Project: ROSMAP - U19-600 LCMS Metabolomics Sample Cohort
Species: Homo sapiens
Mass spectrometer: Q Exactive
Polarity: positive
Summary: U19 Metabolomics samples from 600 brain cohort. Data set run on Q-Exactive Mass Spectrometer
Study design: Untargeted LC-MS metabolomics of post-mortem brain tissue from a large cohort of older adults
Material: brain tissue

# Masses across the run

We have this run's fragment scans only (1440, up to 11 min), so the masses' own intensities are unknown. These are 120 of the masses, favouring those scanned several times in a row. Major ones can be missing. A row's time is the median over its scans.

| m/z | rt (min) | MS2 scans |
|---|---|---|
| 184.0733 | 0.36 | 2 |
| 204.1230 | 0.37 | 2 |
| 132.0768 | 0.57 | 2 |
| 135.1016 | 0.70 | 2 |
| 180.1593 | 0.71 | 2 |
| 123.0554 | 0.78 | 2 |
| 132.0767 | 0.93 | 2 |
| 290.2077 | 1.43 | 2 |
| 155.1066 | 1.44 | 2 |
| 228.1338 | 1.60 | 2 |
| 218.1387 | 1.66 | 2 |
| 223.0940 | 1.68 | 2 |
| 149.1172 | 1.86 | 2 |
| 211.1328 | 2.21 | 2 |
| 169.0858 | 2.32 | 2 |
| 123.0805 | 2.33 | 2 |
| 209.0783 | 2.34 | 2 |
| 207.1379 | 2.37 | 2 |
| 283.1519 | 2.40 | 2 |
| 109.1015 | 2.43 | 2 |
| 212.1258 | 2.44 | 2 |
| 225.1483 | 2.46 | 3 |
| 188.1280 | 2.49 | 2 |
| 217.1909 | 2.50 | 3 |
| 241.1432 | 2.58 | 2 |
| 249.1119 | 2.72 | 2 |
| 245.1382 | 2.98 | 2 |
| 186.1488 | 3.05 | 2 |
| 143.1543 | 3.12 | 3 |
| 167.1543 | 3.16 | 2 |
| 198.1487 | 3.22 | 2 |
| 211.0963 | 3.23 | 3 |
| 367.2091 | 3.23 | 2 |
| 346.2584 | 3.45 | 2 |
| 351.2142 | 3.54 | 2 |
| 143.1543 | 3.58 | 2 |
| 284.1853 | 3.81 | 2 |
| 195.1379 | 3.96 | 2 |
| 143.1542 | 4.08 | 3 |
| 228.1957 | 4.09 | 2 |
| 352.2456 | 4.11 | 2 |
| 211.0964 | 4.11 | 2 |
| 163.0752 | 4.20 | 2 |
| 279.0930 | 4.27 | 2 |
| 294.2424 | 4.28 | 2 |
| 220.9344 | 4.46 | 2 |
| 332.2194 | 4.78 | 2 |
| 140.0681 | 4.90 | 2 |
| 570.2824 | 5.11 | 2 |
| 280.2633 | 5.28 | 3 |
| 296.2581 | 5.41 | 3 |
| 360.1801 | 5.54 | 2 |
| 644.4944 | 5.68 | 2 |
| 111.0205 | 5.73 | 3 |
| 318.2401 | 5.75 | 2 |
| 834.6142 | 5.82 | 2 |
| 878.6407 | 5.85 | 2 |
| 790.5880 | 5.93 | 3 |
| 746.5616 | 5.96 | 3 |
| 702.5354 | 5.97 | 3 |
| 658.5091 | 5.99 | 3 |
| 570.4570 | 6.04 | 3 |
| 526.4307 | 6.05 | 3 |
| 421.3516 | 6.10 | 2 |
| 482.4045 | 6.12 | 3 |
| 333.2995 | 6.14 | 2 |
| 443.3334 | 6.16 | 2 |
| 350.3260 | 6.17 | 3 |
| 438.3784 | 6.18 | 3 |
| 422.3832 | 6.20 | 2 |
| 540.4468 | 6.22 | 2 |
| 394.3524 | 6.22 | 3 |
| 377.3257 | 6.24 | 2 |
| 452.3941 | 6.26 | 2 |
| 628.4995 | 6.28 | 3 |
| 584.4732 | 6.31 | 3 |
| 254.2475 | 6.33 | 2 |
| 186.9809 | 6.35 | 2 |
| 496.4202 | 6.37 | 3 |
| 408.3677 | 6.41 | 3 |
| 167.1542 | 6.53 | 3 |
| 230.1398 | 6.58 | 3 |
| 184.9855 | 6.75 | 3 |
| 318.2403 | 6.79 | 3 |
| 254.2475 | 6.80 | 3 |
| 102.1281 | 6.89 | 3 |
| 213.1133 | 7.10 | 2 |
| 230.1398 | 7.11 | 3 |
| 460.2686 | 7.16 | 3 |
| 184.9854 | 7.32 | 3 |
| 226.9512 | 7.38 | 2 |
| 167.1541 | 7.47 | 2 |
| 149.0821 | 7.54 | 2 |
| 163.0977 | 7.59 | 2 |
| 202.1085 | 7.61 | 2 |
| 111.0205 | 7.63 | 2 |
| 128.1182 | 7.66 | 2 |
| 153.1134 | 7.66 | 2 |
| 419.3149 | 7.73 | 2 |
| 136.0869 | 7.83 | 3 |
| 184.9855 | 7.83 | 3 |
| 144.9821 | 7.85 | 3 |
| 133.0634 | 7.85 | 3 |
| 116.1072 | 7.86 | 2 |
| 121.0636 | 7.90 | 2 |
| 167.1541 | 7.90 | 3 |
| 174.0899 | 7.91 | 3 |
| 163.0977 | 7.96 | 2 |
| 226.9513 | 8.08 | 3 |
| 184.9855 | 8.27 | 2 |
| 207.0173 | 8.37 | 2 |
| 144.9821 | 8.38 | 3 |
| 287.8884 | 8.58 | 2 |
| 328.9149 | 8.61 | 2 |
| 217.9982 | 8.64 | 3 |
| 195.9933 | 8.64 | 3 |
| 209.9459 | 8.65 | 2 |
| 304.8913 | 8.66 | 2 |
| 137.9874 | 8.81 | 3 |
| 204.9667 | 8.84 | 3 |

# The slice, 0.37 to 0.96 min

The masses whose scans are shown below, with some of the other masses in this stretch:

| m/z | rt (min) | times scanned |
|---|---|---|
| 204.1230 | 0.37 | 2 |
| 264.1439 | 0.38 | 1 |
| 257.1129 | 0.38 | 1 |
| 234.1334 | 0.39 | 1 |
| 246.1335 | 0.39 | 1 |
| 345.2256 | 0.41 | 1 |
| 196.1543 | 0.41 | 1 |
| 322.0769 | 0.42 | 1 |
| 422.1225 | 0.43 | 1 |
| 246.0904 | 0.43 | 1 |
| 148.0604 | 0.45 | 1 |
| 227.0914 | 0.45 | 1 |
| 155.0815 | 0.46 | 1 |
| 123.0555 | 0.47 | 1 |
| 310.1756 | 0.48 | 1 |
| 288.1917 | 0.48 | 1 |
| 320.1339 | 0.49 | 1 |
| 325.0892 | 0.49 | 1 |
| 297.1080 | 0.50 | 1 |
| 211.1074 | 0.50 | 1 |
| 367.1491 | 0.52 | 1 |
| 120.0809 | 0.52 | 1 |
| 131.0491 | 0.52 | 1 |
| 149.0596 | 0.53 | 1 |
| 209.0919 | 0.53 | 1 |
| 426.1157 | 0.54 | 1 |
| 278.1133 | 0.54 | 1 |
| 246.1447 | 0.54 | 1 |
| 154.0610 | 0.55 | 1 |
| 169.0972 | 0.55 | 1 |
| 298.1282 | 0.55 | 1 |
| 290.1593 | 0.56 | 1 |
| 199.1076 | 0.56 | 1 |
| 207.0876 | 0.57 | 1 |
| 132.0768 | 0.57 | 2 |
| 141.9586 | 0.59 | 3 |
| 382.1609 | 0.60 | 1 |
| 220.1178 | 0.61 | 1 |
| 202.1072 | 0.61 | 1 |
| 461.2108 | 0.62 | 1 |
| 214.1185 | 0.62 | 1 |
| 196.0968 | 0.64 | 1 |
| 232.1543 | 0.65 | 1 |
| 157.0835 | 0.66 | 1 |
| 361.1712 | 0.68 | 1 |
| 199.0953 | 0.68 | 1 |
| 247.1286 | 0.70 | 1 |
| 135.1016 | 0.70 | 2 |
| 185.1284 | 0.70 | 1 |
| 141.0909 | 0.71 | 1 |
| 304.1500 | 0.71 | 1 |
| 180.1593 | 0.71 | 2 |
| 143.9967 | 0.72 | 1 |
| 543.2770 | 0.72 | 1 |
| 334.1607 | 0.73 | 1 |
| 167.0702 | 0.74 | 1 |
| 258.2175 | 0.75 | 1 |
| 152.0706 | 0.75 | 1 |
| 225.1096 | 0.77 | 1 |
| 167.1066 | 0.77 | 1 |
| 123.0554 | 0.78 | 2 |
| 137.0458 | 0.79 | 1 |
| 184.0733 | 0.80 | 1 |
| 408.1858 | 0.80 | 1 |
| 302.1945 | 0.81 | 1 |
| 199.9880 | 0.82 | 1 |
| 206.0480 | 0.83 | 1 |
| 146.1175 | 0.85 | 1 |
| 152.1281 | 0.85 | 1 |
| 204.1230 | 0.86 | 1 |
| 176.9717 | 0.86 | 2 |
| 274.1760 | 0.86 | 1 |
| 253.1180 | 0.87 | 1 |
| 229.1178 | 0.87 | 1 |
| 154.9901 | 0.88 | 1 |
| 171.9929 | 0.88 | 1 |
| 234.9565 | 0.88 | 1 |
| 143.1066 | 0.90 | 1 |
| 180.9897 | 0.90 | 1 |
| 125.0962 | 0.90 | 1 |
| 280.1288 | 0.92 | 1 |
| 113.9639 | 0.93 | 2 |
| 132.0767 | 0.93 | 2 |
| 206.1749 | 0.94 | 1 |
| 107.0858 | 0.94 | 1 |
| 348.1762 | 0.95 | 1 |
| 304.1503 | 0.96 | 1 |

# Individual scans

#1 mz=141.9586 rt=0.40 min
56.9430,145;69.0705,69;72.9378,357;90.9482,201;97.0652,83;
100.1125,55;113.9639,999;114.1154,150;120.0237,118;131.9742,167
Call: Reads as inorganic or metal-containing ion. (p = 0.80)

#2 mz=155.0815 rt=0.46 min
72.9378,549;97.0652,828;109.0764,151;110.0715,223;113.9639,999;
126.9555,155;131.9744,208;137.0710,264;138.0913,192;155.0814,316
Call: Best ion formula, uncertain: C7H11N2O2+. Some main peaks are unassigned, so the spectrum may be mixed.

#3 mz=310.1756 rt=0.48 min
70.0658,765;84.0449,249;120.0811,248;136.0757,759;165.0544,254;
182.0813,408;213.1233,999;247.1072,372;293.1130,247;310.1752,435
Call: [M+H]+ of C15H23N3O4; probably Pro-Pro-Pro, O=C(O)C1CCCN1C(=O)C1CCCN1C(=O)C1CCCN1 or a near isomer. (p = 0.73). Class: Polypeptides.
Assigned peaks:
70.0658 C4H8N+
84.0449 C4H6NO+
120.0811 C8H10N+ loss of C7H14N2O4
136.0757 C8H10NO+ loss of C7H14N2O3
165.0544 C9H9O3+ loss of C6H15N3O
182.0813 C9H12NO3+ loss of C6H12N2O
213.1233 C10H17N2O3+ loss of C5H7NO
247.1072 C13H15N2O3+
310.1752 precursor

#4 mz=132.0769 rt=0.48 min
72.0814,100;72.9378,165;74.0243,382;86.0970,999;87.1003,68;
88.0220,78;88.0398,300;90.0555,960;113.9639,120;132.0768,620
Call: Ion formula C4H10N3O2+; adduct and structure open. (p = 1.00). Class: Carboxylic acids and derivatives.
Assigned peaks:
74.0243 C2H4NO2+ loss of C2H6N2
88.0398 C3H6NO2+ loss of CH4N2
90.0555 C3H8NO2+ loss of CH2N2
132.0768 precursor

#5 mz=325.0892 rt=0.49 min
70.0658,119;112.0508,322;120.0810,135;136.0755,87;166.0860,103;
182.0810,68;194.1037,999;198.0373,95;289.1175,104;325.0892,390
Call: By mass alone: 136.0755 C8H10NO+, 120.0810 C8H10N+, 112.0508 C4H6N3O+. Formula: undetermined. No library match.

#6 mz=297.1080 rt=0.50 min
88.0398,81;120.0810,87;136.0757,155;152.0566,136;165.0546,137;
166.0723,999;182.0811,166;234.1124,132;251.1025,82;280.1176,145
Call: Ion formula C13H17N2O6+; adduct and structure open.

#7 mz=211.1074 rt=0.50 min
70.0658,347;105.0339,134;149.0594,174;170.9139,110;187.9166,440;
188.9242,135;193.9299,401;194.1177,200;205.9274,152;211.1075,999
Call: Best ion formula, uncertain: C10H15N2O3+. Another ion of the same compound would help confirm this.

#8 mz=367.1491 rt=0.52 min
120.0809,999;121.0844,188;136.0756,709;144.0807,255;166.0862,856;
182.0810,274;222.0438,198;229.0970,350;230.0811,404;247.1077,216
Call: Ion C17H23N2O7+, likely [M+H]+ of C17H22N2O7; structure open. (p = 0.77).
Assigned peaks:
120.0809 C8H10N+
136.0756 C8H10NO+
144.0807 C10H10N+
166.0862 C9H12NO2+
182.0810 C9H12NO3+ loss of C8H11NO4
229.0970 C13H13N2O2+ loss of C4H10O5
230.0811 C13H12NO3+ loss of C4H11NO4
247.1077 C13H15N2O3+ loss of C4H8O4
Candidates for C17H22N2O7 [M+H]+, with the chance of each:
Tryptophan 2-C-mannoside, NC(Cc1c(C2OC(CO)C(O)C(O)C2O)[nH]c2ccccc12)C(=O)O: 28%
1-beta-D-Glucopyranosyl-L-tryptophan, NC(Cc1cn(C2OC(CO)C(O)C(O)C2O)c2ccccc12)C(=O)O: 7%
none of these: 65%

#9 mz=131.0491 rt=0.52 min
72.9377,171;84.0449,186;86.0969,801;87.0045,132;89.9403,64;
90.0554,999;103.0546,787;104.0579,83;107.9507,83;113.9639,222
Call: Mass differences fit CO to 103.0546. By mass alone: 103.0546 C8H7+. Formula: undetermined. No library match.

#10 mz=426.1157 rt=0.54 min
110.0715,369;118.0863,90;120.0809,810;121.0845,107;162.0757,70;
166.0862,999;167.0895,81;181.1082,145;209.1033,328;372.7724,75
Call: By mass alone: 120.0809 C8H10N+, 118.0863 C5H12NO2+, 110.0715 C5H8N3+. Commonly read as 120.0809 (phenylalanine immonium), 110.0715 (histidine immonium), though other structures fit. Formula candidates: C18H16N7O6+ 0.35. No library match.

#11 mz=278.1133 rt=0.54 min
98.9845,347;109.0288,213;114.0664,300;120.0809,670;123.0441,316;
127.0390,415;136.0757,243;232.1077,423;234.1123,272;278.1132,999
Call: Best ion formula, uncertain: C13H16N3O4+. Another ion of the same compound would help confirm this. (p = 0.72).
Assigned peaks:
109.0288 C6H5O2+ loss of C7H11N3O2
114.0664 C4H8N3O+ loss of C9H8O3
120.0809 C8H10N+ loss of C5H6N2O4
123.0441 C7H7O2+ loss of C6H9N3O2
127.0390 C6H7O3+ loss of C7H9N3O
136.0757 C8H10NO+ loss of C5H6N2O3
232.1077 C12H14N3O2+ loss of CH2O2
278.1132 precursor

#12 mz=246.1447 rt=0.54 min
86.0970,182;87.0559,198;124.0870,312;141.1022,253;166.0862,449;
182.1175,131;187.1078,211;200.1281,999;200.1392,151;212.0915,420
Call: Ion C10H20N3O4+, likely [M+H]+ of C10H19N3O4; structure open. (p = 0.99). Class: Carboxylic acids and derivatives.
Assigned peaks:
86.0970 C5H12N+ loss of C5H8N2O4
87.0559 C3H7N2O+ loss of C7H13NO3
124.0870 C6H10N3+ loss of C4H10O4
141.1022 C7H13N2O+ loss of C3H7NO3
166.0862 C9H12NO2+
187.1078 C8H15N2O3+ loss of C2H5NO
200.1392 C9H18N3O2+ loss of CH2O2

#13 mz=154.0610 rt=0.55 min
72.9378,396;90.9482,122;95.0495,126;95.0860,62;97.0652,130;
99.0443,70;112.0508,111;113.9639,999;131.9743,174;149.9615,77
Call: Best ion formula, uncertain: C6H8N3O2+. Another ion of the same compound would help confirm this. Some main peaks are unassigned, so the spectrum may be mixed.

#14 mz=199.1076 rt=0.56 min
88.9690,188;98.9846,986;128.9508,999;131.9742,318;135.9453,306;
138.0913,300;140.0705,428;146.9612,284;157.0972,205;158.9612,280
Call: Ion formula C9H15N2O3+; adduct and structure open. A better scan would help confirm this. Some main peaks are unassigned, so the spectrum may be mixed.

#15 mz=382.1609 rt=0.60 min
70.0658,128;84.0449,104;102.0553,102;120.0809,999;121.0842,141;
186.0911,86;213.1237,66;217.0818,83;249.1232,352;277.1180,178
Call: [M+H]+ of C17H23N3O7; probably Phe-Glu-Ser, NC(Cc1ccccc1)C(=O)NC(CCC(=O)O)C(=O)NC(CO)C(=O)O or a near isomer. (p = 0.70). Class: Polypeptides.
Assigned peaks:
70.0658 C4H8N+
84.0449 C4H6NO+
102.0553 C4H8NO2+
120.0809 C8H10N+
186.0911 C12H12NO+ loss of C5H12N2O6
213.1237 C10H17N2O3+ loss of C7H7NO4
217.0818 C8H13N2O5+ loss of C9H11NO2
249.1232 C13H17N2O3+ loss of C4H7NO4
277.1180 C14H17N2O4+ loss of C3H7NO3

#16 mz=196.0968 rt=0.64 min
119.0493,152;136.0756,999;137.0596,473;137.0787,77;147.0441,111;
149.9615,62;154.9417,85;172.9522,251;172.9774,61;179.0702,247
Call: [M+H]+ of C10H13NO3, probably Tyrosine methyl ester, COC(=O)C(N)Cc1ccc(O)cc1. (p = 0.77). Class: Carboxylic acids and derivatives.
Assigned peaks:
119.0493 C8H7O+ loss of C2H7NO2
136.0756 C8H10NO+ tyrosine immonium
137.0596 C8H9O2+ loss of C2H5NO
147.0441 C9H7O2+
179.0702 C10H11O3+ loss of NH3
Candidates for C10H13NO3 [M+H]+, with the chance of each:
Tyrosine methyl ester, COC(=O)C(N)Cc1ccc(O)cc1: 77%
none of these: 23%

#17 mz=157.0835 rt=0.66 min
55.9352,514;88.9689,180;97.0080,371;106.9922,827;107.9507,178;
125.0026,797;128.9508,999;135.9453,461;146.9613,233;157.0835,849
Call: Best ion formula, uncertain: C6H14NaO3+. Another ion of the same compound would help confirm this. Some main peaks are unassigned, so the spectrum may be mixed.

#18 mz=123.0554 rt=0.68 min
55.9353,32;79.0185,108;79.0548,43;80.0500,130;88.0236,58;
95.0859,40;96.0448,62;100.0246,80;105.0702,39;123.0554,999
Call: [M+H]+ of C6H6N2O, probably Nicotinamide, NC(=O)c1cccnc1.

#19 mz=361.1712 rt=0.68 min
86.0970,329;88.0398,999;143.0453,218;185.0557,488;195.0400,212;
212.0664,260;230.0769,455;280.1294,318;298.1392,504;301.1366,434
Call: Tentatively Asp-Asn-Ile, CCC(C)C(NC(=O)C(CC(N)=O)NC(=O)C(N)CC(=O)O)C(=O)O or a related isomer (C14H24N4O7, [M+H]+). (p = 0.52). Class: Polypeptides.
Assigned peaks:
86.0970 C5H12N+
88.0398 C3H6NO2+
143.0453 C5H7N2O3+
185.0557 C7H9N2O4+ loss of C7H16N2O3
195.0400 C8H7N2O4+
212.0664 C8H10N3O4+ loss of C6H15NO3
230.0769 C8H12N3O5+ loss of C6H13NO2
280.1294 C13H18N3O4+
Candidates for C14H24N4O7 [M+H]+, with the chance of each:
Asp-Asn-Ile, CCC(C)C(NC(=O)C(CC(N)=O)NC(=O)C(N)CC(=O)O)C(=O)O: 41%
Asn-Asp-Ile, CCC(C)C(NC(=O)C(CC(=O)O)NC(=O)C(N)CC(N)=O)C(=O)O: 3%
Asp-Asn-Leu, CC(C)CC(NC(=O)C(CC(N)=O)NC(=O)C(N)CC(=O)O)C(=O)O: 3%
none of these: 53%

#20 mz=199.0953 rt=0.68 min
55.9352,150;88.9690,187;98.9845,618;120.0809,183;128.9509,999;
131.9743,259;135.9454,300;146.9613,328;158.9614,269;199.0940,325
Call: By mass alone: 120.0809 C8H10N+. Commonly read as 120.0809 (phenylalanine immonium), though other structures fit. Formula: undetermined. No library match.

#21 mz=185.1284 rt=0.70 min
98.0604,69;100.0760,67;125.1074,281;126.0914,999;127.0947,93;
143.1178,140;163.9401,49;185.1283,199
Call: [M+H]+ of C9H16N2O2; best candidate, uncertain: N-[3-(2-oxopyrrolidin-1-yl)propyl]acetamide, CC(=O)NCCCN1CCCC1=O. (p = 0.50).
Assigned peaks:
98.0604 C5H8NO+ loss of C4H9NO
100.0760 C5H10NO+ loss of C4H7NO
125.1074 C7H13N2+ loss of C2H4O2
126.0914 C7H12NO+ loss of C2H5NO
143.1178 C7H15N2O+ loss of C2H2O
185.1283 precursor
Candidates for C9H16N2O2 [M+H]+, with the chance of each:
N-[3-(2-oxopyrrolidin-1-yl)propyl]acetamide, CC(=O)NCCCN1CCCC1=O: 50%
none of these: 50%

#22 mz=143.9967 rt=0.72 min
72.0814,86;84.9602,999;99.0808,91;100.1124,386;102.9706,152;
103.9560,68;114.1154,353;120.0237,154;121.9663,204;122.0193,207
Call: Reads as inorganic or metal-containing ion. A better scan would help confirm this. (p = 0.78)

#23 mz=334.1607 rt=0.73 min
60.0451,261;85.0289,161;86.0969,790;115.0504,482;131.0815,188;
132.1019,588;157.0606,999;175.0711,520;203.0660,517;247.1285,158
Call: Tentatively Ser-Asp-Leu, CC(C)CC(NC(=O)C(CC(=O)O)NC(=O)C(N)CO)C(=O)O or a related isomer (C13H23N3O7, [M+H]+). (p = 0.51). Class: Polypeptides.
Assigned peaks:
60.0451 C2H6NO+
85.0289 C4H5O2+
86.0969 C5H12N+
115.0504 C4H7N2O2+
131.0815 C5H11N2O2+
132.1019 C6H14NO2+
157.0606 C6H9N2O3+ loss of C7H15NO4
175.0711 C6H11N2O4+ loss of C7H13NO3
203.0660 C7H11N2O5+ loss of C6H13NO2
247.1285 C10H19N2O5+ loss of C3H5NO2
Candidates for C13H23N3O7 [M+H]+, with the chance of each:
Ser-Asp-Leu, CC(C)CC(NC(=O)C(CC(=O)O)NC(=O)C(N)CO)C(=O)O: 23%
Ser-Asp-Ile, CCC(C)C(NC(=O)C(CC(=O)O)NC(=O)C(N)CO)C(=O)O: 8%
none of these: 69%

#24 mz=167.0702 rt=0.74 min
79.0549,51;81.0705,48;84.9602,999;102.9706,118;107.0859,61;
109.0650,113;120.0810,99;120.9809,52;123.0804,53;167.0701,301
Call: Ion formula C9H11O3+; adduct and structure open. May be an in-source fragment. Some main peaks are unassigned, so the spectrum may be mixed.

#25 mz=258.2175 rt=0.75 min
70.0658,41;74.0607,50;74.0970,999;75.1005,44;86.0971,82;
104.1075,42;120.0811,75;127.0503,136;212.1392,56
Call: By mass alone: 74.0970 C4H12N+. Formula candidates: C13H28N3O2+ 0.29. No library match.

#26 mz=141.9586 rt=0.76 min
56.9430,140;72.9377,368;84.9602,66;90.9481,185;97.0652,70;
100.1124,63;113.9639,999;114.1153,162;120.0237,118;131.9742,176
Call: Reads as inorganic or metal-containing ion. (p = 0.80)

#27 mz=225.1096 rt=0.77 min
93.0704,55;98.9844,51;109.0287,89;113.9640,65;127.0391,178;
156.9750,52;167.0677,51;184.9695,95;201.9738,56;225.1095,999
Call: Ion formula C10H18NaO4+; adduct and structure open. Another ion of the same compound would help confirm this.

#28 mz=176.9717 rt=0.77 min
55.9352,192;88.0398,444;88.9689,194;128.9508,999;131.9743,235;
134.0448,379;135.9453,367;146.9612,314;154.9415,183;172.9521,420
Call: Reads as inorganic or metal-containing ion. (p = 0.80)

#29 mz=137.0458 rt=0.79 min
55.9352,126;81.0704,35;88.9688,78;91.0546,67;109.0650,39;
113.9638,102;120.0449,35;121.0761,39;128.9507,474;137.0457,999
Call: Best ion formula, uncertain: C5H5N4O+. A better scan would help confirm this.

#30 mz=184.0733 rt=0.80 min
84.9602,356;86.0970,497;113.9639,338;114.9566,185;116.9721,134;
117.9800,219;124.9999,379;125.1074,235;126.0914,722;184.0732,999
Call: Ion formula C5H15NO4P+; adduct and structure open. Some main peaks are unassigned, so the spectrum may be mixed.

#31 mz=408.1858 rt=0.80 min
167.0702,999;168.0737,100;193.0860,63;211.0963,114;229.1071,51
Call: Tentatively COc1cc(CC(O)CO)cc(OC)c1OC1OC(CO)C(O)C(O)C1O or a related isomer (C17H26O10, [M+NH4]+). (p = 0.53).
Assigned peaks:
167.0702 C9H11O3+
193.0860 C11H13O3+
211.0963 C11H15O4+ loss of C6H15NO6
229.1071 C11H17O5+ loss of C6H13NO5

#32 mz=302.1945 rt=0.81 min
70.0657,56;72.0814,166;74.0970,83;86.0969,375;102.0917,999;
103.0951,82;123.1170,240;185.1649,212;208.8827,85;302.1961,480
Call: Best ion formula, uncertain: C15H28NO5+. (p = 0.74).
Assigned peaks:
70.0657 C4H8N+
72.0814 C4H10N+
74.0970 C4H12N+
86.0969 C5H12N+
102.0917 C5H12NO+
123.1170 C9H15+ loss of C6H13NO5
302.1961 precursor
Candidates for C15H27NO5 [M+H]+, with the chance of each:
CC1(C)CC(OC(=O)CCC(=O)O)CC(C)(C)N1CCO: 17%
CCON1C(C)(C)CC(OC(=O)CCC(=O)O)CC1(C)C: 5%
none of these: 78%

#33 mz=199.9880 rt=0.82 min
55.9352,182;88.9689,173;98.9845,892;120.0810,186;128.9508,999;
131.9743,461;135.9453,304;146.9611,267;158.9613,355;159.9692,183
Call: Reads as inorganic or metal-containing ion. (p = 0.80)

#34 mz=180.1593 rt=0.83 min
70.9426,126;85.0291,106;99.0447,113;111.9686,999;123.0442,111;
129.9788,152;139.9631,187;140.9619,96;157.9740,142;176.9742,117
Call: Reads as inorganic or metal-containing ion. A better scan would help confirm this. (p = 0.78)

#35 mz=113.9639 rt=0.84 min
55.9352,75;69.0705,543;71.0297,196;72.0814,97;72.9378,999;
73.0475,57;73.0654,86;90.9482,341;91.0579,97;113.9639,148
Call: Reads as iron adduct ion (FeC2H4NO+). A better scan would help confirm this. (p = 0.95)

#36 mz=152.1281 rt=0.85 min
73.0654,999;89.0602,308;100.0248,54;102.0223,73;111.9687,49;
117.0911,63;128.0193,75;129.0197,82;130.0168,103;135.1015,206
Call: [M+NH4]+ of C6H14O3; best candidate, uncertain: 2-(2-Ethoxyethoxy)ethanol, CCOCCOCCO. (p = 0.69). Class: Organooxygen compounds.
Assigned peaks:
73.0654 C4H9O+
89.0602 C4H9O2+
117.0911 C6H13O2+ loss of H2O + NH3
135.1015 C6H15O3+ loss of NH3
Candidates for C6H14O3 [M+NH4]+, with the chance of each:
2-(2-Ethoxyethoxy)ethanol, CCOCCOCCO: 69%
none of these: 31%

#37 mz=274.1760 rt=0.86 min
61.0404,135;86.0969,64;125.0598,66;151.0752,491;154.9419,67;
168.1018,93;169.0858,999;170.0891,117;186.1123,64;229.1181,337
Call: Ion C12H24N3O4+, likely [M+H]+ of C12H23N3O4; structure open. A better scan would help confirm this. (p = 0.90).
Assigned peaks:
86.0969 C5H12N+ loss of C7H12N2O4
125.0598 C7H9O2+ loss of C5H15N3O2
151.0752 C9H11O2+
168.1018 C9H14NO2+ loss of C3H10N2O2
169.0858 C9H13O3+ loss of C3H11N3O
186.1123 C9H16NO3+ loss of C3H8N2O
229.1181 C10H17N2O4+ loss of C2H7N
Candidates for C12H23N3O4 [M+H]+, with the chance of each:
Gly-Val-Val, CC(C)C(NC(=O)C(NC(=O)CN)C(C)C)C(=O)O: 37%
Val-Gly-Val, CC(C)C(N)C(=O)NCC(=O)NC(C(=O)O)C(C)C: 4%
none of these: 59%

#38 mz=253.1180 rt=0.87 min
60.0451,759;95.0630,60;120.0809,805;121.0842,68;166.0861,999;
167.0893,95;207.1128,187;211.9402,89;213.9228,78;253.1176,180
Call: Tentatively Ser-phe, NC(CO)C(=O)NC(Cc1ccccc1)C(=O)O or a related isomer (C12H16N2O4, [M+H]+). (p = 0.63). Class: Carboxylic acids and derivatives. A better scan would help confirm this.
Assigned peaks:
60.0451 C2H6NO+ loss of C10H11NO3
120.0809 C8H10N+ loss of C4H7NO4
166.0861 C9H12NO2+ loss of C3H5NO2
207.1128 C11H15N2O2+ loss of CH2O2
253.1176 precursor

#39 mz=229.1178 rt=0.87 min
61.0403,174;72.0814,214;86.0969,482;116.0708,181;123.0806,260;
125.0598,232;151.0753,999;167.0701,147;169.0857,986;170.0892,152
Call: Ion C10H17N2O4+, likely [M+H]+ of C10H16N2O4; structure open. (p = 0.81).
Assigned peaks:
72.0814 C4H10N+ loss of C6H7NO4
86.0969 C5H12N+ loss of C5H5NO4
116.0708 C5H10NO2+ loss of C5H7NO2
123.0806 C8H11O+ loss of C2H6N2O3
125.0598 C7H9O2+ loss of C3H8N2O2
151.0753 C9H11O2+ loss of CH6N2O2
167.0701 C9H11O3+ loss of CH6N2O
169.0857 C9H13O3+ loss of CH4N2O

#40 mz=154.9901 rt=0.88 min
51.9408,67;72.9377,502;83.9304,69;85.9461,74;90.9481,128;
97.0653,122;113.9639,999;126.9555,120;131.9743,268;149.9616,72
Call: Reads as inorganic or metal-containing ion. (p = 0.80)

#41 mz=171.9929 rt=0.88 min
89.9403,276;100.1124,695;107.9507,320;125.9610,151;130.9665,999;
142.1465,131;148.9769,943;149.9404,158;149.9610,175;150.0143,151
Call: Reads as inorganic or metal-containing ion. (p = 0.80)

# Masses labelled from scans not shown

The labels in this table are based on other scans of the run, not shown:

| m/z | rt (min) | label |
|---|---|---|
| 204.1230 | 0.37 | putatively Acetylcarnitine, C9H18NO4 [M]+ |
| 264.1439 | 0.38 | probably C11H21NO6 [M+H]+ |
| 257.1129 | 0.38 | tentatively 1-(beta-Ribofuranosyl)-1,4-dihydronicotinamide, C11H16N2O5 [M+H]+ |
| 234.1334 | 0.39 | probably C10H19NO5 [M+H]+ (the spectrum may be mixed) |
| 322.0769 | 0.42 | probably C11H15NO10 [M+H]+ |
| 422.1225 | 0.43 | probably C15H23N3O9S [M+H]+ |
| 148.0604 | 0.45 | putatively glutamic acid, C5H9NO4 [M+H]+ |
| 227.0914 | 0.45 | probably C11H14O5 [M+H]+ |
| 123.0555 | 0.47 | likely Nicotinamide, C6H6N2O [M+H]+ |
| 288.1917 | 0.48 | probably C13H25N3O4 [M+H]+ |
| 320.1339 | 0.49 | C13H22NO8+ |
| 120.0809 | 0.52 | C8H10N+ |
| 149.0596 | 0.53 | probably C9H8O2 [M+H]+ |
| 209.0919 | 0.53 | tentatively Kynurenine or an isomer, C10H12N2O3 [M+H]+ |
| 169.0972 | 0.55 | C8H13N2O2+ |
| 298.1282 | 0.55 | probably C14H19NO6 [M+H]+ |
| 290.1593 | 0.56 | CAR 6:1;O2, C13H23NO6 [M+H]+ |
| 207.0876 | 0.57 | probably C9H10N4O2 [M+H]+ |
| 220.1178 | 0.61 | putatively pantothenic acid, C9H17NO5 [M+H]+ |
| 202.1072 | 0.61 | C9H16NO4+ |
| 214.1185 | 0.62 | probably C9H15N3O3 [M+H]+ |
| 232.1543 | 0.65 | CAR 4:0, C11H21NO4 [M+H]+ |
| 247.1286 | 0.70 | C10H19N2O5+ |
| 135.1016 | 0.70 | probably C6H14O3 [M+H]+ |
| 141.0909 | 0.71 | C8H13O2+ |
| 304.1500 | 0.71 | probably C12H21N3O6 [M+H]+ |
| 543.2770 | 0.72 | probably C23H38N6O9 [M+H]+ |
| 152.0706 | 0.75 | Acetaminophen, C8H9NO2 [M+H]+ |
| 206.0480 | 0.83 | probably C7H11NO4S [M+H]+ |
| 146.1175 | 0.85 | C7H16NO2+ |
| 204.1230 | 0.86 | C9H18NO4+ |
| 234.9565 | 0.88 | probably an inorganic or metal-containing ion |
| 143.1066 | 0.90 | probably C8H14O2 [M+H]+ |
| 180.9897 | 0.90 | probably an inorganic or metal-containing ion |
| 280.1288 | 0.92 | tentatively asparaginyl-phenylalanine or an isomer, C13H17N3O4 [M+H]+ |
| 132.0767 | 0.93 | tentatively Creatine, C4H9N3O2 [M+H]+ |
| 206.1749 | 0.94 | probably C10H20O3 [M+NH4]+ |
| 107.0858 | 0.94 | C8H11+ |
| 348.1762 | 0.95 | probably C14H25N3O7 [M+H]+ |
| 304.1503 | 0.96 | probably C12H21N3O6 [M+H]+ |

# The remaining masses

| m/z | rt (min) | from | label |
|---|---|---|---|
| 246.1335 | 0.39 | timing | probably [M+H-H2O]+ of the molecule that gives 264.1439 (C11H21NO6) |
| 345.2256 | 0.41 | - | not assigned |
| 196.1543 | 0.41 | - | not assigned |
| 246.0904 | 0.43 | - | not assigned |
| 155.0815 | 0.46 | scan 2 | tentatively C7H11N2O2+ (the spectrum may be mixed) |
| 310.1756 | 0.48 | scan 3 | likely Pro-Pro-Pro or an isomer, C15H23N3O4 [M+H]+ |
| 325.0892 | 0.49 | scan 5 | not assigned |
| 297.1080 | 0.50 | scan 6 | probably C13H17N2O6+ |
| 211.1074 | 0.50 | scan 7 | tentatively C10H15N2O3+ |
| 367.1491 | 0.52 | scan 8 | probably C17H22N2O7 [M+H]+ |
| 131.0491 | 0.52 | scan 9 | not assigned |
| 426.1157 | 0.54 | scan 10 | not assigned |
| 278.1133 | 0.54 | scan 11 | tentatively C13H16N3O4+ |
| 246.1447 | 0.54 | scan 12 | probably C10H19N3O4 [M+H]+ |
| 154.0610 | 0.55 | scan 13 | tentatively C6H8N3O2+ (the spectrum may be mixed) |
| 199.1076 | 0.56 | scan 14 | probably C9H15N2O3+ (the spectrum may be mixed) |
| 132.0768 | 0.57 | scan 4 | C4H10N3O2+ |
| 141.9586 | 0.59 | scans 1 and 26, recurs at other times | probably an inorganic or metal-containing ion (perhaps background, or a peak's tail) |
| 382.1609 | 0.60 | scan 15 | likely Phe-Glu-Ser or an isomer, C17H23N3O7 [M+H]+ |
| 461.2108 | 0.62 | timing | probably [2M+Na]+ of the molecule that gives 220.1178 (putatively pantothenic acid) |
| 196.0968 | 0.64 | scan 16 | likely Tyrosine methyl ester, C10H13NO3 [M+H]+ |
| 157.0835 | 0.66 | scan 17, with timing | probably [M+Na]+ of the molecule that gives 135.1016 (C6H14O3) |
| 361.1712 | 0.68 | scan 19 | tentatively Asp-Asn-Ile or an isomer, C14H24N4O7 [M+H]+ |
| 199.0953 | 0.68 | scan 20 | not assigned |
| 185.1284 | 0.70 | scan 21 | tentatively N-[3-(2-oxopyrrolidin-1-yl)propyl]acetamide, C9H16N2O2 [M+H]+ |
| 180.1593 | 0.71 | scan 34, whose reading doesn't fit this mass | not assigned |
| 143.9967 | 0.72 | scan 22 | probably an inorganic or metal-containing ion |
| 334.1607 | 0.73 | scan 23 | tentatively Ser-Asp-Leu or an isomer, C13H23N3O7 [M+H]+ |
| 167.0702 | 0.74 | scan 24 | probably C9H11O3+ (the spectrum may be mixed) |
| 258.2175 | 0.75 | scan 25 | not assigned |
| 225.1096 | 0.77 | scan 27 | probably C10H18NaO4+ |
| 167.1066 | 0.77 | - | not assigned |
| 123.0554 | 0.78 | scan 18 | likely Nicotinamide, C6H6N2O [M+H]+ |
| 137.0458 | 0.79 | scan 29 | tentatively C5H5N4O+ |
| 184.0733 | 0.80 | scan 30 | probably C5H15NO4P+ (the spectrum may be mixed) |
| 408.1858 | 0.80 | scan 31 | tentatively COc1cc(CC(O)CO)cc(OC)c1OC1OC(CO)C(O)C(O)C1O or an isomer, C17H26O10 [M+NH4]+ |
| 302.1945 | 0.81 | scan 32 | tentatively C15H28NO5+ |
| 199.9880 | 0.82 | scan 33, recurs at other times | probably an inorganic or metal-containing ion (perhaps background, or a peak's tail) |
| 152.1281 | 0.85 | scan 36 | tentatively 2-(2-Ethoxyethoxy)ethanol, C6H14O3 [M+NH4]+, usually a lab contaminant |
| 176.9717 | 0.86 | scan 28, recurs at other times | probably an inorganic or metal-containing ion (perhaps background, or a peak's tail) |
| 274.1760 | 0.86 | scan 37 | probably C12H23N3O4 [M+H]+ |
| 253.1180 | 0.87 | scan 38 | tentatively Ser-phe or an isomer, C12H16N2O4 [M+H]+ |
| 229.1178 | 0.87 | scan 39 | probably C10H16N2O4 [M+H]+ |
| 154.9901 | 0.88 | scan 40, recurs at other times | probably an inorganic or metal-containing ion (perhaps background, or a peak's tail) |
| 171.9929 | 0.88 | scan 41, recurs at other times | probably an inorganic or metal-containing ion (perhaps background, or a peak's tail) |
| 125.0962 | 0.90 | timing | probably [M+H-H2O]+ of the molecule that gives 143.1066 (C8H14O2) |
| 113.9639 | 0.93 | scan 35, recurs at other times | probably an iron adduct ion (perhaps background, or a peak's tail) |

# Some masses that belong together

- At 0.38 min, 2 masses probably come from one molecule, C11H21NO6: 264.1439 [M+H]+ and 246.1335 [M+H-H2O]+.
- At 0.61 min, 2 masses probably come from one molecule, putatively pantothenic acid (C9H17NO5): 220.1178 [M+H]+ and 461.2108 [2M+Na]+.
- At 0.70 min, 2 masses probably come from one molecule, C6H14O3: 135.1016 [M+H]+ and 157.0835 [M+Na]+.
- At 0.90 min, 2 masses probably come from one molecule, C8H14O2: 143.1066 [M+H]+ and 125.0962 [M+H-H2O]+.